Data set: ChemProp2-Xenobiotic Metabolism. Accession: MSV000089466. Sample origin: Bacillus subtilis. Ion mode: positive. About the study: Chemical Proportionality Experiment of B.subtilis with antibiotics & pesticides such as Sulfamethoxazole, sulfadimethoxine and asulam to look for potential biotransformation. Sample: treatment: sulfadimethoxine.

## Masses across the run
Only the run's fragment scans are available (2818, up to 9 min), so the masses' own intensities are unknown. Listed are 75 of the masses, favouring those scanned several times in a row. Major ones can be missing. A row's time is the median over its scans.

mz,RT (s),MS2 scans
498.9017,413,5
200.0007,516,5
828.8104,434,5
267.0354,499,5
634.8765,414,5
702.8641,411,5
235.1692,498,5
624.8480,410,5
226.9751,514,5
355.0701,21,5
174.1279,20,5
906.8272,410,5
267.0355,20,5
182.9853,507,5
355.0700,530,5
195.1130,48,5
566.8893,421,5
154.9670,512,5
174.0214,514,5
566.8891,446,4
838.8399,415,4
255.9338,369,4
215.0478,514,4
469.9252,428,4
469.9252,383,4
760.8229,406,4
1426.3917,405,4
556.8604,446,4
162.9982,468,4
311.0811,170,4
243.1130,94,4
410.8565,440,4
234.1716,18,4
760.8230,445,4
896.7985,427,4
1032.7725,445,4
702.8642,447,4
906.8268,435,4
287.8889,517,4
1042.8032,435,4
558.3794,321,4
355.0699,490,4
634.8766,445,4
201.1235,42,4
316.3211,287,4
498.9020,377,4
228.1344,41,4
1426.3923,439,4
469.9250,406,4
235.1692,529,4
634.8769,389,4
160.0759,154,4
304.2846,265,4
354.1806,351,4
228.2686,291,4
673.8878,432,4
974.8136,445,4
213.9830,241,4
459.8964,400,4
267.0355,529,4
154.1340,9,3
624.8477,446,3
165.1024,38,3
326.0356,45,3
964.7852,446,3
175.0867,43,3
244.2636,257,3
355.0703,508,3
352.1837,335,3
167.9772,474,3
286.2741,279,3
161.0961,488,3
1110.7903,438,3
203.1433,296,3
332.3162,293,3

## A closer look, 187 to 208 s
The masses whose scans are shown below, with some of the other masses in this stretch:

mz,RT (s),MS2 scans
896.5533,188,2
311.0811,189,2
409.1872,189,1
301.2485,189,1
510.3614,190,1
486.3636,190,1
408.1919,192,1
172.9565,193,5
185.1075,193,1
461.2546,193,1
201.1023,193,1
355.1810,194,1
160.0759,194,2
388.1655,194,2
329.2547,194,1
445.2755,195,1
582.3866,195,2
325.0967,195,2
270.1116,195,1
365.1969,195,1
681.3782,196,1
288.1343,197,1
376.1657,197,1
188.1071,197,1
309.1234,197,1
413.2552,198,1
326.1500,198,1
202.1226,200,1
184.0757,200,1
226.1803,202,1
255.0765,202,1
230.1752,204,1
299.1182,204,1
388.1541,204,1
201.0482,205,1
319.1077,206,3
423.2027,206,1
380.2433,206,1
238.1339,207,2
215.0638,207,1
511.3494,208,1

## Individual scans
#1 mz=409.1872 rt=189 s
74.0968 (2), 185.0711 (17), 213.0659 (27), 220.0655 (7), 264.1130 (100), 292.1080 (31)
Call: Ion C22H25N4O4+, likely [M+H]+ of C22H24N4O4; structure open. Estimated probability 0.99. Likely class: Carboxylic acids and derivatives.
Fragment ions: 185.0711 = C11H9N2O+; 213.0659 = C12H9N2O2+; 264.1130 = C16H14N3O+; 292.1080 = C17H14N3O2+

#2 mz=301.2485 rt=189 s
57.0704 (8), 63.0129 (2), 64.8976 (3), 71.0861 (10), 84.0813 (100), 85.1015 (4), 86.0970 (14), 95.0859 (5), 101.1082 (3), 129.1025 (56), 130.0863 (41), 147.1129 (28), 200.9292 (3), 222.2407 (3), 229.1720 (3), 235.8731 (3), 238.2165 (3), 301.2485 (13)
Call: [M+H]+, C16H32N2O3, NCCCCC(NC(=O)CCCCCCCCC)C(=O)O, Lys-C10:0 [level 2] Alternative with the same formula: C10:0 N-Acyl Lysine (CCCCCCCCCC(=O)NCCCCC(N)C(=O)O).
Fragment ions: 57.0704 = C4H9+; 71.0861 = C5H11+; 84.0813 = C5H10N+; 85.1015 = C6H13+; 95.0859 = C7H11+; 101.1082 = C5H13N2+; 129.1025 = C6H13N2O+; 130.0863 = C6H12NO2+; 147.1129 = C6H15N2O2+; 238.2165 = C15H28NO+ (loss of CH5NO2); 301.2485 = precursor

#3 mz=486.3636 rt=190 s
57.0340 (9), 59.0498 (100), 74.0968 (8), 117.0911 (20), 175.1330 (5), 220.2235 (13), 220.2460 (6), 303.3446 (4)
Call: Best ion formula, uncertain: C23H52NO9+. Estimated probability 0.57.
Fragment ions: 57.0340 = C3H5O+; 59.0498 = C3H7O+; 117.0911 = C6H13O2+; 175.1330 = C9H19O3+
Ranked candidates for C23H48O9 [M+NH4]+: CC(CO)OCC(C)OCC(C)OCC(C)OCC(C)OCC(C)OCC(C)OCCO (in silico) (0.11); CC(O)COC(C)COC(C)COC(C)COC(C)COC(C)COC(C)COCCO (in silico) (0.03); something else (0.86)

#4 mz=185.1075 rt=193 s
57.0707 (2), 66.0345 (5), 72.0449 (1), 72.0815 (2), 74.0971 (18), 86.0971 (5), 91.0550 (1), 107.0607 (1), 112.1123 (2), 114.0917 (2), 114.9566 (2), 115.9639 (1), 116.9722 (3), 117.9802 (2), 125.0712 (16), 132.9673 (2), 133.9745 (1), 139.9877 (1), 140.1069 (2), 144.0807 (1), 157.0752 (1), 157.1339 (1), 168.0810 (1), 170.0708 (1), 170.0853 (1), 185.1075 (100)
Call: Ion C12H13N2+, likely [M+H]+ of C12H12N2; structure open.

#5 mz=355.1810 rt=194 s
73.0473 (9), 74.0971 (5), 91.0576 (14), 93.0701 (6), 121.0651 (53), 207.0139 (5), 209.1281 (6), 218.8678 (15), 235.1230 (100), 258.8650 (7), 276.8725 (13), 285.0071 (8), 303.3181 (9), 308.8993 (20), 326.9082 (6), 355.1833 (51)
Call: Candidate ion formulas, none certain: C24H23N2O+, score 0.16. Fragments with one fitting formula: 121.0651 C8H9O+, 93.0701 C7H9+.

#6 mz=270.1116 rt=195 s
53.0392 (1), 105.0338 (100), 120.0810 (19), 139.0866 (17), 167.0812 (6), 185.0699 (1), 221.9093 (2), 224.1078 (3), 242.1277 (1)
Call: [M+H]+ of C16H15NO3, probably N-Benzoyl-l-phenylalanine, O=C(NC(Cc1ccccc1)C(=O)O)c1ccccc1. Estimated probability 0.87. Likely class: Carboxylic acids and derivatives.
Fragment ions: 105.0338 = C7H5O+ benzoyl; 120.0810 = C8H10N+ phenylalanine immonium
Ranked candidates for C16H15NO3 [M+H]+: N-Benzoyl-l-phenylalanine, O=C(NC(Cc1ccccc1)C(=O)O)c1ccccc1 (0.87); something else (0.13)

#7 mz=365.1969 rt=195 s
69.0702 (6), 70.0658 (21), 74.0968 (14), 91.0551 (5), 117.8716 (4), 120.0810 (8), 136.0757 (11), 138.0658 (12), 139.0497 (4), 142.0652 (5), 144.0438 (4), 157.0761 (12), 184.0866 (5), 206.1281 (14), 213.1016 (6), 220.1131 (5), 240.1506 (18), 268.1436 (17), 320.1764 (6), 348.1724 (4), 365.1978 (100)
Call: Ion C21H25N4O2+, likely [M+H]+ of C21H24N4O2; structure open. Estimated probability 0.83.
Fragment ions: 69.0702 = C5H9+; 70.0658 = C4H8N+; 74.0968 = C4H12N+; 91.0551 = C7H7+; 120.0810 = C8H10N+; 136.0757 = C8H10NO+; 138.0658 = C6H8N3O+; 139.0497 = C6H7N2O2+; 142.0652 = C10H8N+; 144.0438 = C9H6NO+; 157.0761 = C10H9N2+; 184.0866 = C11H10N3+; 220.1131 = C16H14N+; 240.1506 = C15H18N3+; 320.1764 = C20H22N3O+ (loss of CH3NO); 365.1978 = precursor

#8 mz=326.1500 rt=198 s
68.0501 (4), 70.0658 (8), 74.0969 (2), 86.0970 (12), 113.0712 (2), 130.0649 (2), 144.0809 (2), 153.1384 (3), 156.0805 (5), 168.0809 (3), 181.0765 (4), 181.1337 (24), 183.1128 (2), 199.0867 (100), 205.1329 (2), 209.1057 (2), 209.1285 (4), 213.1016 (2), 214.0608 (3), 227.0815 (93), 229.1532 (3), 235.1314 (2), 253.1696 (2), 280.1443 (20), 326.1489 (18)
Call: [M+H]+ of C18H19N3O3, probably Cc1nc(C(=O)NC(C(=O)O)C(C)C)cc2c1[nH]c1ccccc12. Estimated probability 0.74.
Fragment ions: 70.0658 = C4H8N+; 86.0970 = C5H12N+; 156.0805 = C11H10N+; 181.0765 = C12H9N2+; 199.0867 = C12H11N2O+; 227.0815 = C13H11N2O2+ (loss of C5H9NO); 280.1443 = C17H18N3O+ (loss of CH2O2); 326.1489 = precursor
Ranked candidates for C18H19N3O3 [M+H]+: Cc1nc(C(=O)NC(C(=O)O)C(C)C)cc2c1[nH]c1ccccc12 (0.74); something else (0.26)

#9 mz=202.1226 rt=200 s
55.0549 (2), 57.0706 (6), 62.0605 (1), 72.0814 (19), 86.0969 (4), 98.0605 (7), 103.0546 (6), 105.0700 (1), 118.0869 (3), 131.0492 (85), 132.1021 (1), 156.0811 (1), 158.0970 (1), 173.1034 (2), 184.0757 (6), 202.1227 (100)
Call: [M+H]+ of C13H15NO, probably 1-Cinnamoylpyrrolidine, O=C(C=Cc1ccccc1)N1CCCC1. Estimated probability 0.80.
Fragment ions: 57.0706 = C4H9+; 72.0814 = C4H10N+; 86.0969 = C5H12N+; 98.0605 = C5H8NO+; 103.0546 = C8H7+ (loss of C5H9NO); 131.0492 = C9H7O+ (loss of C4H9N); 202.1227 = precursor
Ranked candidates for C13H15NO [M+H]+: 1-Cinnamoylpyrrolidine, O=C(C=Cc1ccccc1)N1CCCC1 (0.80); something else (0.20)

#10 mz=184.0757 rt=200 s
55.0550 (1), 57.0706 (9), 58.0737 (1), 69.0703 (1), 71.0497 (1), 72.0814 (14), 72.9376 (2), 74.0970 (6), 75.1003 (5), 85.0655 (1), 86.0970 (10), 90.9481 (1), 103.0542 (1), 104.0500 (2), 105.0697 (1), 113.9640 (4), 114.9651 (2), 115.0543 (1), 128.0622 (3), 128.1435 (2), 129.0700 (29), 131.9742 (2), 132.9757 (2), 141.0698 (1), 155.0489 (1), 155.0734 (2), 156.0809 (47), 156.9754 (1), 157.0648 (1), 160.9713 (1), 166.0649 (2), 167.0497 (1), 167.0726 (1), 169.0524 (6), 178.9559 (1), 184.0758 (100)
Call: Ion C12H10NO+, likely [M+H]+ of C12H9NO; structure open. Estimated probability 0.86.
Fragment ions: 129.0700 = C10H9+ (loss of C2HNO); 156.0809 = C11H10N+ (loss of CO); 166.0649 = C12H8N+ (loss of H2O); 169.0524 = C11H7NO+•; 184.0758 = precursor

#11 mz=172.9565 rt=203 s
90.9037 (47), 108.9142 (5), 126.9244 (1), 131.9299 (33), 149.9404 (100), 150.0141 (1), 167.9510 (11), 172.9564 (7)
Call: Likely inorganic or metal-containing ion. Estimated probability 0.80.

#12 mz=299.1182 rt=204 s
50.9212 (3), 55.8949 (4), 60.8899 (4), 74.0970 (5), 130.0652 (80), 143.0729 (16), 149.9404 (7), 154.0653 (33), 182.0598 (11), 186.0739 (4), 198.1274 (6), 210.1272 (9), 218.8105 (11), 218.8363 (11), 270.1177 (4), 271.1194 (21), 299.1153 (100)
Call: Candidate ion formulas, none certain: C20H15N2O+, score 0.55. If right, neutral C20H14N2O, [M+H]+. Under C20H15N2O+: fragment formulas: 182.0598 C12H8NO+, 154.0653 C11H8N+, 130.0652 C9H8N+.

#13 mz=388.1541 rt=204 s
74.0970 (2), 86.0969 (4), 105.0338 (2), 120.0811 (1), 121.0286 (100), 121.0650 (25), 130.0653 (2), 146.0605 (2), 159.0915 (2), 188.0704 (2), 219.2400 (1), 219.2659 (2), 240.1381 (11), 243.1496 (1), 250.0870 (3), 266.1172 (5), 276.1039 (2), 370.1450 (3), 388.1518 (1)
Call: Best ion formula, uncertain: C24H22NO4+. Estimated probability 0.50.
Fragment ions: 86.0969 = C5H12N+; 121.0286 = C7H5O2+; 121.0650 = C8H9O+; 240.1381 = C16H18NO+; 266.1172 = C17H16NO2+; 388.1518 = precursor

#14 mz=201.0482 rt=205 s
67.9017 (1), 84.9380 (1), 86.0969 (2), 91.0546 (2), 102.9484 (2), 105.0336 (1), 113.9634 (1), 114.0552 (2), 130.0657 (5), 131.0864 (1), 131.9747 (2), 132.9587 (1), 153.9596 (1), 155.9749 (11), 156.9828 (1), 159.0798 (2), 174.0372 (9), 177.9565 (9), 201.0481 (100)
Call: Losses from the precursor: HCN to 174.0372.

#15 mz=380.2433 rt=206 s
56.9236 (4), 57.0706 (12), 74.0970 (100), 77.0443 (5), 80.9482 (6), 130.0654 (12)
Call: Best ion formula, uncertain: C21H34NO5+. Estimated probability 0.69.
Fragment ions: 57.0706 = C4H9+; 74.0970 = C4H12N+; 130.0654 = C9H8N+

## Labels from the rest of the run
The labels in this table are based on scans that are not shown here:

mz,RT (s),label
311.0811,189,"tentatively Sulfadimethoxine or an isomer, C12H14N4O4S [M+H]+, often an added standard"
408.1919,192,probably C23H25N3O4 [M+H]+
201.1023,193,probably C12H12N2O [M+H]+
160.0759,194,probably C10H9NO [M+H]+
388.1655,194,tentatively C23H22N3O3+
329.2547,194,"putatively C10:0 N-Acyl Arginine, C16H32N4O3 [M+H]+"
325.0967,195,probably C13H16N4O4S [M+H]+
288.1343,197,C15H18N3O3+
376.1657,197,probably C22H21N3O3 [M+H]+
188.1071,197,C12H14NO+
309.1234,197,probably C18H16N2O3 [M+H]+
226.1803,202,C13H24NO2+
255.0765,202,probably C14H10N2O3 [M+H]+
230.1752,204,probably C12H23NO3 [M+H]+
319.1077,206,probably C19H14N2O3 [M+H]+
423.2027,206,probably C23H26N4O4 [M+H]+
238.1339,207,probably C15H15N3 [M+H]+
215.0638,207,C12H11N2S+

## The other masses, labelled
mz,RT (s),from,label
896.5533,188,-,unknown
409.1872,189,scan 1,probably C22H24N4O4 [M+H]+
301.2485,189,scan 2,"putatively Lys-C10:0 or an isomer, C16H32N2O3 [M+H]+"
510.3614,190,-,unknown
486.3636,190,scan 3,tentatively C23H52NO9+
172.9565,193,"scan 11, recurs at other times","probably an inorganic or metal-containing ion (perhaps background, or a peak's tail)"
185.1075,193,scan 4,probably C12H12N2 [M+H]+
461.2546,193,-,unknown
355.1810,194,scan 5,unknown
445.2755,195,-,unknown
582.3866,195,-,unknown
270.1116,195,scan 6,"likely N-Benzoyl-l-phenylalanine, C16H15NO3 [M+H]+"
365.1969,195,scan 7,probably C21H24N4O2 [M+H]+
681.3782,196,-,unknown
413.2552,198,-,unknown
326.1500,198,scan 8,"likely Cc1nc(C(=O)NC(C(=O)O)C(C)C)cc2c1[nH]c1ccccc12, C18H19N3O3 [M+H]+"
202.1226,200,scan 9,"likely 1-Cinnamoylpyrrolidine, C13H15NO [M+H]+"
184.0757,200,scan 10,probably C12H9NO [M+H]+
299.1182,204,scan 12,unknown
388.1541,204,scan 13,tentatively C24H22NO4+
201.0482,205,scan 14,unknown
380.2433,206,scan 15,tentatively C21H34NO5+
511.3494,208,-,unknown